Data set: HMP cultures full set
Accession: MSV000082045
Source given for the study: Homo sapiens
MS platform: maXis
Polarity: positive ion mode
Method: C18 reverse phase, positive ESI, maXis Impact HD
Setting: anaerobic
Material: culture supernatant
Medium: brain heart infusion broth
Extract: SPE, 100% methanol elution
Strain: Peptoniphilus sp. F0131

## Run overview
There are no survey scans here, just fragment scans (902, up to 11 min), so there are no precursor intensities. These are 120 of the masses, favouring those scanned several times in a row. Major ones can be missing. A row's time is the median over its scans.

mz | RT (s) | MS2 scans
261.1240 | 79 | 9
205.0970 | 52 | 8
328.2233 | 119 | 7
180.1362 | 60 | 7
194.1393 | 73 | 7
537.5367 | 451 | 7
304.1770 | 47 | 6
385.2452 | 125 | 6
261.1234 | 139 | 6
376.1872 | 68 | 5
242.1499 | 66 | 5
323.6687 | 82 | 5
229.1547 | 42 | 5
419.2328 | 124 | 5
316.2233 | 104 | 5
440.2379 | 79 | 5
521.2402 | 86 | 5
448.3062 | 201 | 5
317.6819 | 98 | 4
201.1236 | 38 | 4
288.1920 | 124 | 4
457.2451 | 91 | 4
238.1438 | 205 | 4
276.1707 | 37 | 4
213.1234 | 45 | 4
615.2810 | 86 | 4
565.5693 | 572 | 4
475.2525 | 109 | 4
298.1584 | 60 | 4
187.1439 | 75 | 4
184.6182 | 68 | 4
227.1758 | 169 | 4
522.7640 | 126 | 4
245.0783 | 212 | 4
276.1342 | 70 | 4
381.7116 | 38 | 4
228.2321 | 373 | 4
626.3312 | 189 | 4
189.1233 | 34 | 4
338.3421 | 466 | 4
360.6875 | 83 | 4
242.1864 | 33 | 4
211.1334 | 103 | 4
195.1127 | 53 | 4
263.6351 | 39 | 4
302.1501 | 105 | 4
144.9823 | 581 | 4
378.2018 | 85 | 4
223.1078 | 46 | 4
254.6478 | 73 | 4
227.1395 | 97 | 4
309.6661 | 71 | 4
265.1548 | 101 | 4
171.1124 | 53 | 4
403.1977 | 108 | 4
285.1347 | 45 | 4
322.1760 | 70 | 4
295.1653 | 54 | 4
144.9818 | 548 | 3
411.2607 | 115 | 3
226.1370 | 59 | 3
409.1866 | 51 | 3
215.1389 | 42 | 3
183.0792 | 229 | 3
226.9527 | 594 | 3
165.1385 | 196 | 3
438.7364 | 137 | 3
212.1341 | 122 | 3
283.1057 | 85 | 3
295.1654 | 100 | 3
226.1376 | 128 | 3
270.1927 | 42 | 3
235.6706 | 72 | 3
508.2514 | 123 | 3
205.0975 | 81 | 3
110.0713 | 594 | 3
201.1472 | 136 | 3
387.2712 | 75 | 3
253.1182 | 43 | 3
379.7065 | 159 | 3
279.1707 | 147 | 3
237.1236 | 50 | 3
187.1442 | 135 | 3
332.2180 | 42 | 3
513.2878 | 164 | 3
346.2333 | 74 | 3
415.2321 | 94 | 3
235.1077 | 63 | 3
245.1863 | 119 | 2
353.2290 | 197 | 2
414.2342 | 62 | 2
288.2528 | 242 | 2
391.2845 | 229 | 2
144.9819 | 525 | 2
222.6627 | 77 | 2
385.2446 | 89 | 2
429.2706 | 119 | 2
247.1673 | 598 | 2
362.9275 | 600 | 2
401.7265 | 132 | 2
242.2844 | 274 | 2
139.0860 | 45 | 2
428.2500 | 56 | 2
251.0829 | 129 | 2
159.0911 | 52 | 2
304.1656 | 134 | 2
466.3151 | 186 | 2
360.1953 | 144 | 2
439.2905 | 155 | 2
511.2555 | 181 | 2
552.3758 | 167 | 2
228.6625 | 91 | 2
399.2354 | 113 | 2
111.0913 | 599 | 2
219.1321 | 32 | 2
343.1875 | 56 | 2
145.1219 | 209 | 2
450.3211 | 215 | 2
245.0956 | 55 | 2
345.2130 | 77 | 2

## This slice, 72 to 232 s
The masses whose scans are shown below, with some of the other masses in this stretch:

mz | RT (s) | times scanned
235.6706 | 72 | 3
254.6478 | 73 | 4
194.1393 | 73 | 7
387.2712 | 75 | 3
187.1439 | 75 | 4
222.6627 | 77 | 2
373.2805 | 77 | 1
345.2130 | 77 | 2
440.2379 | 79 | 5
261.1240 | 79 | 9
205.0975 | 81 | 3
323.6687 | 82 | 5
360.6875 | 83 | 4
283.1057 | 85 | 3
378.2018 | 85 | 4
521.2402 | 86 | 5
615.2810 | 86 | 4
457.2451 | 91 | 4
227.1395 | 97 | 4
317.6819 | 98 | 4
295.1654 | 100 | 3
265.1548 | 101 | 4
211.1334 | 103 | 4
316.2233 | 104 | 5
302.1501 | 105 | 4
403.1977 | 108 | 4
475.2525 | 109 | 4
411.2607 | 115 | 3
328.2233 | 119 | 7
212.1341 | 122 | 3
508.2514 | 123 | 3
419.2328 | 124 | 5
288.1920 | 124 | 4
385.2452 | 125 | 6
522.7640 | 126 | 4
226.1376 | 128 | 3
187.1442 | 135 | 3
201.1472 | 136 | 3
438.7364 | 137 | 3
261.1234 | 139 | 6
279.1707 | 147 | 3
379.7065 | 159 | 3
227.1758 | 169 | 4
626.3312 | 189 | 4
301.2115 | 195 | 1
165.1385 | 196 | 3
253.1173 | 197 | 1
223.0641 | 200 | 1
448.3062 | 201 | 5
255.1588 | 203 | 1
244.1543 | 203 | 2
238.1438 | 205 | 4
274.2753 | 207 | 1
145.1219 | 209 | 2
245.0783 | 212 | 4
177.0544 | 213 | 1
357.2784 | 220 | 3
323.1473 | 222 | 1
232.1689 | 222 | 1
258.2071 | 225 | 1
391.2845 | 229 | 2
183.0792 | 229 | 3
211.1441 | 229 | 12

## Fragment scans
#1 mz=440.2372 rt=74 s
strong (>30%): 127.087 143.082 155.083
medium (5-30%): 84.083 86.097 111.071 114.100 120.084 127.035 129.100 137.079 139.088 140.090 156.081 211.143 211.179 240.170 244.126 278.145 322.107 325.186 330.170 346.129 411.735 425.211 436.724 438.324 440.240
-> Ion formula probably C25H34N3O2S+. A better scan would help confirm this. (p = 0.71).
Peak formulas, by exact mass:
440.240: precursor
425.211: C24H31N3O2S+•
330.170: C22H22N2O+•
325.186: C21H27NS+•
278.145: C15H22N2OS+•
244.126: C16H20S+•
240.170: C12H22N3O2+
211.179: C12H23N2O+
211.143: C11H19N2O2+
156.081: C11H10N+
143.082: C6H11N2O2+
127.087: C6H11N2O+
120.084: C5H14NS+
86.097: C5H12N+

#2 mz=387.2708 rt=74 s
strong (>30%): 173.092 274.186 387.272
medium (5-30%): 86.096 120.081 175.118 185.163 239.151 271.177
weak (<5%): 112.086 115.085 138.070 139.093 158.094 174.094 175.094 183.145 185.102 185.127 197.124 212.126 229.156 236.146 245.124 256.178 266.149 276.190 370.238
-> Ion formula probably C17H35N6O4+. A better scan would help confirm this. (p = 0.72).
Ranked candidates for C17H34N6O4 [M+H]+:
isoleucylvalylarginine, CCC(C)C(N)C(=O)NC(C(=O)NC(CCCN=C(N)N)C(=O)O)C(C)C: 0.19
VIR, CCC(C)C(NC(=O)C(N)C(C)C)C(=O)NC(CCCN=C(N)N)C(=O)O: 0.05
Ile-Arg-Val, CCC(C)C(N)C(=O)NC(CCCN=C(N)N)C(=O)NC(C(=O)O)C(C)C: 0.04
Arg-Val-Ile, CCC(C)C(NC(=O)C(NC(=O)C(N)CCCN=C(N)N)C(C)C)C(=O)O: 0.03
valylleucylarginine, CC(C)CC(NC(=O)C(N)C(C)C)C(=O)NC(CCCN=C(N)N)C(=O)O: 0.03
not listed: 0.66
Peak formulas, by exact mass:
387.272: precursor
274.186: C11H24N5O3+
245.124: C9H17N4O4+
197.124: C5H17N4O4+
185.102: C7H13N4O2+
175.118: C6H15N4O2+
173.092: C7H13N2O3+
120.081: C8H10N+
112.086: C5H10N3+
86.096: C5H12N+

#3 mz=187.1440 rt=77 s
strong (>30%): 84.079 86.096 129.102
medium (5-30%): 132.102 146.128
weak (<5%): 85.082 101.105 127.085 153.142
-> C9H19N2O2+; most likely C9H18N2O2 as [M+H]+. No structure assigned. A better scan would help confirm this. (p = 0.71).
Peak formulas, by exact mass:
132.102: C6H14NO2+ (loss of C3H5N)
129.102: C6H13N2O+ (loss of C3H6O)
86.096: C5H12N+

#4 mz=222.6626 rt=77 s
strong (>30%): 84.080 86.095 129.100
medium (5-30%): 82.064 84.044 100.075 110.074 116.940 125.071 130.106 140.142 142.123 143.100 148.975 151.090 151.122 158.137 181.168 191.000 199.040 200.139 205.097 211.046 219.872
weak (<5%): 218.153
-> Formula: undetermined. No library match.

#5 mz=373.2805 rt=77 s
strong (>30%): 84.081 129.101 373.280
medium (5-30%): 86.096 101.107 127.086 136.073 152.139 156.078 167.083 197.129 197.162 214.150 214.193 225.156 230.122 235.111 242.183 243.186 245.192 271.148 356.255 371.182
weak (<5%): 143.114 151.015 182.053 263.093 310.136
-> Elutes with scan 3, and the two masses fit one molecule, C9H18N2O2, as [M+H]+ there and [2M+H]+ here. Going by this scan only: [M+H]+ of C18H36N4O4; a weak lead is Lys-Ile-Leu, CCC(C)C(NC(=O)C(N)CCCCN)C(=O)NC(CC(C)C)C(=O)O or something close to it. (p = 0.51).
Peak formulas, by exact mass:
373.280: precursor
356.255: C18H34N3O4+ (loss of NH3)
225.156: C7H21N4O4+
197.129: C10H17N2O2+
129.101: C6H13N2O+
127.086: C6H11N2O+
101.107: C5H13N2+
86.096: C5H12N+
84.081: C5H10N+

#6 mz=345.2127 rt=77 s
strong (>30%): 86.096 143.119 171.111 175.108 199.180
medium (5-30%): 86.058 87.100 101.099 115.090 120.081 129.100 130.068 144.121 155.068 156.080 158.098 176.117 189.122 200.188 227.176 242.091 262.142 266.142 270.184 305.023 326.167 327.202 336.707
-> Ion formula probably C15H29N4O5+. (p = 0.57).
Peak formulas, by exact mass:
327.202: C15H27N4O4+ (loss of H2O)
227.176: C12H23N2O2+
199.180: C11H23N2O+
189.122: C8H17N2O3+
176.117: C10H14N3+
175.108: C7H15N2O3+
171.111: C8H15N2O2+
156.080: C11H10N+
120.081: C8H10N+
86.096: C5H12N+

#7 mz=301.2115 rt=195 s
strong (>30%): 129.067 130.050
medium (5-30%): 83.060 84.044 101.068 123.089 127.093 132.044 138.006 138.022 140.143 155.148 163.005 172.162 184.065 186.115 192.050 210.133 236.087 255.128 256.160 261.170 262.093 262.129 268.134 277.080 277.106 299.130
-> [M+H]+ of C15H28N2O4; a weak lead is Gln-C10:0, CCCCCCCCCC(=O)NC(CCC(N)=O)C(=O)O or something close to it. (p = 0.64). Likely class: Carboxylic acids and derivatives.
Ranked candidates for C15H28N2O4 [M+H]+:
Gln-C10:0, CCCCCCCCCC(=O)NC(CCC(N)=O)C(=O)O: 0.32
not listed: 0.68
Peak formulas, by exact mass:
186.115: C12H14N2+•
140.143: C9H18N+
132.044: C8H6NO+
130.050: C5H8NO3+
84.044: C4H6NO+
83.060: C4H7N2+

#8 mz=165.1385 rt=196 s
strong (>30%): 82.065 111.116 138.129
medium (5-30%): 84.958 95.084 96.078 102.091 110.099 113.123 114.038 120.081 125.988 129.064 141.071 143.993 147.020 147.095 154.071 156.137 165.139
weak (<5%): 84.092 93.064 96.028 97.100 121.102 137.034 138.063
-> Ion formula C10H17N2+; adduct and structure open. A better scan would help confirm this.

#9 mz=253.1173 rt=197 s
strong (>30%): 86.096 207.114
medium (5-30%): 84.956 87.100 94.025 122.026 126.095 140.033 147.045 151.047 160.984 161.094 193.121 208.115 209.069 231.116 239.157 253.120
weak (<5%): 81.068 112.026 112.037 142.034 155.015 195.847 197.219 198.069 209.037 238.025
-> Ion formula C12H17N2O4+; adduct and structure open. A better scan would help confirm this.

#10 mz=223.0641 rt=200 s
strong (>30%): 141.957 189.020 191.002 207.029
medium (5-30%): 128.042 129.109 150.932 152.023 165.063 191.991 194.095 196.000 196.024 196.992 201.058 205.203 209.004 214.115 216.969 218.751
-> Reads as siloxane background ion. A better scan would help confirm this. (p = 0.93)

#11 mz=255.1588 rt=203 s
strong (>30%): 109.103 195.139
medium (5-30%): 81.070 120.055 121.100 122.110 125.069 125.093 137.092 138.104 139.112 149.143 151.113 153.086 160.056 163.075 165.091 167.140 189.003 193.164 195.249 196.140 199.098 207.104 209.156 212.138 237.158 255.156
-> C14H23O4+; most likely C14H22O4 as [M+H]+. No structure assigned.

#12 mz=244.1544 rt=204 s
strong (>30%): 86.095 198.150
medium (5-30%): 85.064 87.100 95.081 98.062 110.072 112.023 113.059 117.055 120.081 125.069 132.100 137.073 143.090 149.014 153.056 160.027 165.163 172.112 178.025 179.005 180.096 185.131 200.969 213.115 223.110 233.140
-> Ion formula C12H22NO4+; adduct and structure open. (p = 0.96). Likely class: Carboxylic acids and derivatives. A better scan would help confirm this.
Peak formulas, by exact mass:
172.112: C12H14N+
120.081: C8H10N+
117.055: C5H9O3+
113.059: C6H9O2+
86.095: C5H12N+
85.064: C5H9O+

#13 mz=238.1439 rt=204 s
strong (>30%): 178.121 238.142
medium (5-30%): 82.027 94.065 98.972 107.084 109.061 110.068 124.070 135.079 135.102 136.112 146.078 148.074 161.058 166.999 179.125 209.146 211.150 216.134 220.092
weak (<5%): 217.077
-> Ion formula probably C13H20NO3+. (p = 0.79).
Peak formulas, by exact mass:
238.142: precursor
178.121: C11H16NO+ (loss of C2H4O2)
136.112: C9H14N+
135.102: C6H15O3+
135.079: C9H11O+
107.084: C8H11+
94.065: C6H8N+

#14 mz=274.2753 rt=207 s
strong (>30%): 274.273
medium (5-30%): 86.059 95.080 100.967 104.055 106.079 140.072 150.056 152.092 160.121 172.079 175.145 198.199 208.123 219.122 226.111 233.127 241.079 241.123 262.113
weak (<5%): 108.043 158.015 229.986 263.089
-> Ion formula probably C16H36NO2+. A better scan would help confirm this.

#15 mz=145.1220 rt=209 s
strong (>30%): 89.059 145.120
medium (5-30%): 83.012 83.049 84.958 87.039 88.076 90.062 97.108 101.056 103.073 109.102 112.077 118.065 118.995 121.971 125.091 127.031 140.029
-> Neutral losses: C4H8 to 89.059. Fragments with one fitting formula: 89.059 C4H9O2+, 88.076 C4H10NO+. Ranked ion formulas (unconfirmed): C8H17O2+, score 0.14. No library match.

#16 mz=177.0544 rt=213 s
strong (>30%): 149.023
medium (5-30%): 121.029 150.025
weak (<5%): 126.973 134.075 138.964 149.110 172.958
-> Ion formula C10H9O3+; adduct and structure open. A better scan would help confirm this. (p = 0.98).
Ranked candidates for C10H10O4 [M+H-H2O]+:
Monoethyl phthalate, CCOC(=O)c1ccccc1C(=O)O: 0.32
not listed: 0.68
Peak formulas, by exact mass:
149.023: C8H5O3+ (loss of C2H4)
121.029: C7H5O2+ (loss of C3H4O)

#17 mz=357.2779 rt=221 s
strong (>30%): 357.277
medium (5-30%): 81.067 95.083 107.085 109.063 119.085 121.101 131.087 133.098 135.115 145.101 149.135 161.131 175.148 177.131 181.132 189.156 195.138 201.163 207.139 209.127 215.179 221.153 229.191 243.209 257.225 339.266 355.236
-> Ion formula C24H37O2+; adduct and structure open.

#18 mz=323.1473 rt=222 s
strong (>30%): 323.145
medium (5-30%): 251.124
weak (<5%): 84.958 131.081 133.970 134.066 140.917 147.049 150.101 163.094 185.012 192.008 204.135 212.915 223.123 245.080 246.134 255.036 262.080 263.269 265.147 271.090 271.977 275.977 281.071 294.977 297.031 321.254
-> Ion formula probably C15H24NaO6+. This ion alone may not settle the call.

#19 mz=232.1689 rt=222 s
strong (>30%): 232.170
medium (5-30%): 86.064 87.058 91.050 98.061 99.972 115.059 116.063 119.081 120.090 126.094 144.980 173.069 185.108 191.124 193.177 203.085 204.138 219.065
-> Ion formula C15H22NO+; adduct and structure open. A better scan would help confirm this. Some main peaks are unassigned, so the spectrum may be mixed.

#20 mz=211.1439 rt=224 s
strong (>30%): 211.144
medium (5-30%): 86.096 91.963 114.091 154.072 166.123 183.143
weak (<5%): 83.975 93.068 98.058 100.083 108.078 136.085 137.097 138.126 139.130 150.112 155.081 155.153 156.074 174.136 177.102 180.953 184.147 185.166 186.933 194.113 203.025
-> [M+H]+ of C11H18N2O2; a weak lead is Cyclo(proline-leucine), CC(C)CC1NC(=O)C2CCCN2C1=O or something close to it.

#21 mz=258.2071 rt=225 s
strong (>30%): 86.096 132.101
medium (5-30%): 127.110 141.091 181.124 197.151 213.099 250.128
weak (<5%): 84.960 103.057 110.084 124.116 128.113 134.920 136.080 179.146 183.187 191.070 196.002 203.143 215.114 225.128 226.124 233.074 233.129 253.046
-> C14H28NO3+; most likely C14H27NO3 as [M+H]+. No structure assigned. (p = 0.91). Likely class: Carboxylic acids and derivatives. A better scan would help confirm this.
Ranked candidates for C14H27NO3 [M+H]+:
Leu-C8:0, CCCCCCCC(=O)NC(CC(C)C)C(=O)O: 0.19
2-(3,5-dimethylhexanoylamino)hexanoic acid, CCCCC(NC(=O)CC(C)CC(C)C)C(=O)O: 0.03
not listed: 0.78
Peak formulas, by exact mass:
197.151: C12H21O2+ (loss of C2H7NO)
141.091: C8H13O2+
132.101: C6H14NO2+
127.110: C8H15O+
86.096: C5H12N+

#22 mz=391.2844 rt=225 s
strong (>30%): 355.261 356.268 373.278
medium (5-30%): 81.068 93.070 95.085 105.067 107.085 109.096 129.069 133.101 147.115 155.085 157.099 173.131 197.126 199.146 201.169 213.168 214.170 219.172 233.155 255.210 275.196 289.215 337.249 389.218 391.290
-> Ion formula C24H39O4+; adduct and structure open.

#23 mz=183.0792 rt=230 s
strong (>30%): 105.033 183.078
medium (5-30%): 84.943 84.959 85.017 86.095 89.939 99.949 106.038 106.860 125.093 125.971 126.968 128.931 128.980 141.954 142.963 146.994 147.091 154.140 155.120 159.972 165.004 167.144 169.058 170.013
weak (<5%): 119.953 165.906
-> Neutral losses: C6H6 to 105.033. Fragments with one fitting formula: 86.095 C5H12N+. Formula: undetermined. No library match.

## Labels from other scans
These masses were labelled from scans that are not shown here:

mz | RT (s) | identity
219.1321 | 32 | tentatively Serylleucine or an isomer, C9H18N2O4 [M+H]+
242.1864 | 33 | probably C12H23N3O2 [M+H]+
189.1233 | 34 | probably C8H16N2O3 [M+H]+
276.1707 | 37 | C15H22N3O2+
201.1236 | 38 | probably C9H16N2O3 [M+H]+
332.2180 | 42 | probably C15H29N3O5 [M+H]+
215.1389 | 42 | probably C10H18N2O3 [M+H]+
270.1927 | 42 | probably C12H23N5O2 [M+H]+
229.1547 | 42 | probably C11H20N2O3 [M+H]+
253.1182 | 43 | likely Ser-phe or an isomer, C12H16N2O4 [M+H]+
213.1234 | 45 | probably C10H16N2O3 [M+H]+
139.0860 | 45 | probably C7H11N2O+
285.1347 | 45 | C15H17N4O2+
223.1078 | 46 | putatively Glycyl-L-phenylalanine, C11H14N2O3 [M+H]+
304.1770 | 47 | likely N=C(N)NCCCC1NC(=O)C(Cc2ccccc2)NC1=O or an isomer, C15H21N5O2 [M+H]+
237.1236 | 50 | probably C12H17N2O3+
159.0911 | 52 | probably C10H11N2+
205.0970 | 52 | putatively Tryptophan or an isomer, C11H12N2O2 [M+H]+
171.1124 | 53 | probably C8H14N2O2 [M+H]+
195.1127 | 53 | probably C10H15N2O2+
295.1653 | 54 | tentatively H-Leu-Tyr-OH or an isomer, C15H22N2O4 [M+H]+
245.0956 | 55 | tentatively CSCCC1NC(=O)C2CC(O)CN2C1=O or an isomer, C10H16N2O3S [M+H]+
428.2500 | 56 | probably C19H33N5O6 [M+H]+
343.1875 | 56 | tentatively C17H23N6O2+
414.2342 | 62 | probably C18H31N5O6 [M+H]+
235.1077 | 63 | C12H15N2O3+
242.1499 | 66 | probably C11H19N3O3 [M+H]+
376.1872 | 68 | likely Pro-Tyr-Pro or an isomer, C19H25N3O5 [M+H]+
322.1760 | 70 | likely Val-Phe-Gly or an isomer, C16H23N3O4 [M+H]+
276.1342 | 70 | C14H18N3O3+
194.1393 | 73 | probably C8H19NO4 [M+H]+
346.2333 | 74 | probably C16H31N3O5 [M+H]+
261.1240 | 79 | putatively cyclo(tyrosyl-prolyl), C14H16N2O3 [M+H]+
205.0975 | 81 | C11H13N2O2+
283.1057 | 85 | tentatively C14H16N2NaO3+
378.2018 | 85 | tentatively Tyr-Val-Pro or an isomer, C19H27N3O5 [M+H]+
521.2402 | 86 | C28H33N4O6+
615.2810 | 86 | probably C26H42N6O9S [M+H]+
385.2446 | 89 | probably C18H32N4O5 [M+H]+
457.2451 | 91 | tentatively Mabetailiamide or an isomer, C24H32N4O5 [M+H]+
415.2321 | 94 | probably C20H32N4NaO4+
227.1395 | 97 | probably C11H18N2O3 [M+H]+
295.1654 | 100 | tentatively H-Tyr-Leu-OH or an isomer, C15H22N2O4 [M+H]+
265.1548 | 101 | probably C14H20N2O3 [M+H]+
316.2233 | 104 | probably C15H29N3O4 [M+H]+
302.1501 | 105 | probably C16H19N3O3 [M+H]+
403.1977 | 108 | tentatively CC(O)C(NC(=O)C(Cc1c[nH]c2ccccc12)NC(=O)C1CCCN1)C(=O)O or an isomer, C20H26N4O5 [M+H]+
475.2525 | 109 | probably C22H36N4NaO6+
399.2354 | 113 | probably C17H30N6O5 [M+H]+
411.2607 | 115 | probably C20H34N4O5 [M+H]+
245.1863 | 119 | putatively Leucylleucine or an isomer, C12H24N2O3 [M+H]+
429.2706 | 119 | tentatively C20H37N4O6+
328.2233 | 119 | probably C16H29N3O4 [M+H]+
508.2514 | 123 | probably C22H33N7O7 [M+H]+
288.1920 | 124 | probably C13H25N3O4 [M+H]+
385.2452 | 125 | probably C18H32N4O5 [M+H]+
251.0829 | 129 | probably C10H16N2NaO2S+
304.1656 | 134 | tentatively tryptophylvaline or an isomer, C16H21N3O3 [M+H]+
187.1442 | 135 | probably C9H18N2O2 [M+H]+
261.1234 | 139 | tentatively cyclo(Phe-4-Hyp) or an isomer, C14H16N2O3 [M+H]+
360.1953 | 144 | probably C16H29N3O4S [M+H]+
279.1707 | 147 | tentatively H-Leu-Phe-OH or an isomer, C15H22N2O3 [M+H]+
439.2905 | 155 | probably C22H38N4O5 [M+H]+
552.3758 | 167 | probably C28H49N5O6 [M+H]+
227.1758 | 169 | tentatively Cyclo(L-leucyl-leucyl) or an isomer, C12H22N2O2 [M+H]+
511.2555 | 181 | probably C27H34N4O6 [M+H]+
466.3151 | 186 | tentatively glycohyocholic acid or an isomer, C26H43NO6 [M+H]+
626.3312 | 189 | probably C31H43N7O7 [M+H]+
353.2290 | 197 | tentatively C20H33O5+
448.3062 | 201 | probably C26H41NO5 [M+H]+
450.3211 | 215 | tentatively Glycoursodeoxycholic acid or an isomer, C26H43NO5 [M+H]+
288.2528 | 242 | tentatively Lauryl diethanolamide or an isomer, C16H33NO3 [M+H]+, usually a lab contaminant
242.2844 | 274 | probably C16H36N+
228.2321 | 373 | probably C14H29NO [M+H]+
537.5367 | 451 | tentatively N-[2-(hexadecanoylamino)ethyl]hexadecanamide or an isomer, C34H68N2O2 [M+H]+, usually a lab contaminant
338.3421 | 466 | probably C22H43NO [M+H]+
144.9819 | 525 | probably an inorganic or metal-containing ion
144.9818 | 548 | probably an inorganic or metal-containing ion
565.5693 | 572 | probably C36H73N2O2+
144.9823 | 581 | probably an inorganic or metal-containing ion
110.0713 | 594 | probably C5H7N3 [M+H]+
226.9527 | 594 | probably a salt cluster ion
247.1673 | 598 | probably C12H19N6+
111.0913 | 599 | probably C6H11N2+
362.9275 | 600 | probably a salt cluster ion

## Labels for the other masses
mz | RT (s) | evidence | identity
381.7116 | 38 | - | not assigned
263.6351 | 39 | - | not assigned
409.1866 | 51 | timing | probably [2M+H]+ of the molecule that gives 205.0970 (putatively Tryptophan or an isomer)
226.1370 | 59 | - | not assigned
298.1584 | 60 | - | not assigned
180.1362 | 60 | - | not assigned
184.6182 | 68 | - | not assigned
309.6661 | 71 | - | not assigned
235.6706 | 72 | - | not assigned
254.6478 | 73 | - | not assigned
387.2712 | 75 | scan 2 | tentatively C17H35N6O4+
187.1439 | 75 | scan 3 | probably C9H18N2O2 [M+H]+
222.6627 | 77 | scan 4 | not assigned
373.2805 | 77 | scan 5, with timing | tentatively Lys-Ile-Leu or an isomer, C18H36N4O4 [M+H]+, though it may just be [2M+H]+ of the molecule that gives 187.1439 (C9H18N2O2)
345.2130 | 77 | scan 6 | tentatively C15H29N4O5+
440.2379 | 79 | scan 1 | tentatively C25H34N3O2S+
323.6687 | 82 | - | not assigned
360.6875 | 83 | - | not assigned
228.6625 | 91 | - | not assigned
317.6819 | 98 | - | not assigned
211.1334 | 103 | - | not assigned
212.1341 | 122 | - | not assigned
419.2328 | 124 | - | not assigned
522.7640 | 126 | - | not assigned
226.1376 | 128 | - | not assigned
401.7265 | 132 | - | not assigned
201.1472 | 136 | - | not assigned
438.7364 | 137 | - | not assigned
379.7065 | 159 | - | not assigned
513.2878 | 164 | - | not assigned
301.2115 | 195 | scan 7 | tentatively Gln-C10:0 or an isomer, C15H28N2O4 [M+H]+
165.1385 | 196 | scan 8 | probably C10H17N2+
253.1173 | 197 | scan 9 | probably C12H17N2O4+
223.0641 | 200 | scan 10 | probably a siloxane background ion
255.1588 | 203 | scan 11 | probably C14H22O4 [M+H]+
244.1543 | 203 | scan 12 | probably C12H22NO4+
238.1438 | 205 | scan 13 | tentatively C13H20NO3+
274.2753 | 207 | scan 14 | tentatively C16H36NO2+
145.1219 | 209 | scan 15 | not assigned
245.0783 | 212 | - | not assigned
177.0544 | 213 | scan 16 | probably C10H9O3+
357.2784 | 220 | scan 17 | probably C24H37O2+
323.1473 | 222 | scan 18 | tentatively C15H24NaO6+
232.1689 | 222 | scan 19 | probably C15H22NO+ (the spectrum may be mixed)
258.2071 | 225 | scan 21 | probably C14H27NO3 [M+H]+
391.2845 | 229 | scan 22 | probably C24H39O4+
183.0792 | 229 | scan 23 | not assigned
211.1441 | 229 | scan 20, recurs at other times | tentatively Cyclo(proline-leucine) or an isomer, C11H18N2O2 [M+H]+ (perhaps background, or a peak's tail)

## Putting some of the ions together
- At 52 s, 2 masses probably come from one molecule, putatively Tryptophan or an isomer (C11H12N2O2): 205.0970 [M+H]+ and 409.1866 [2M+H]+.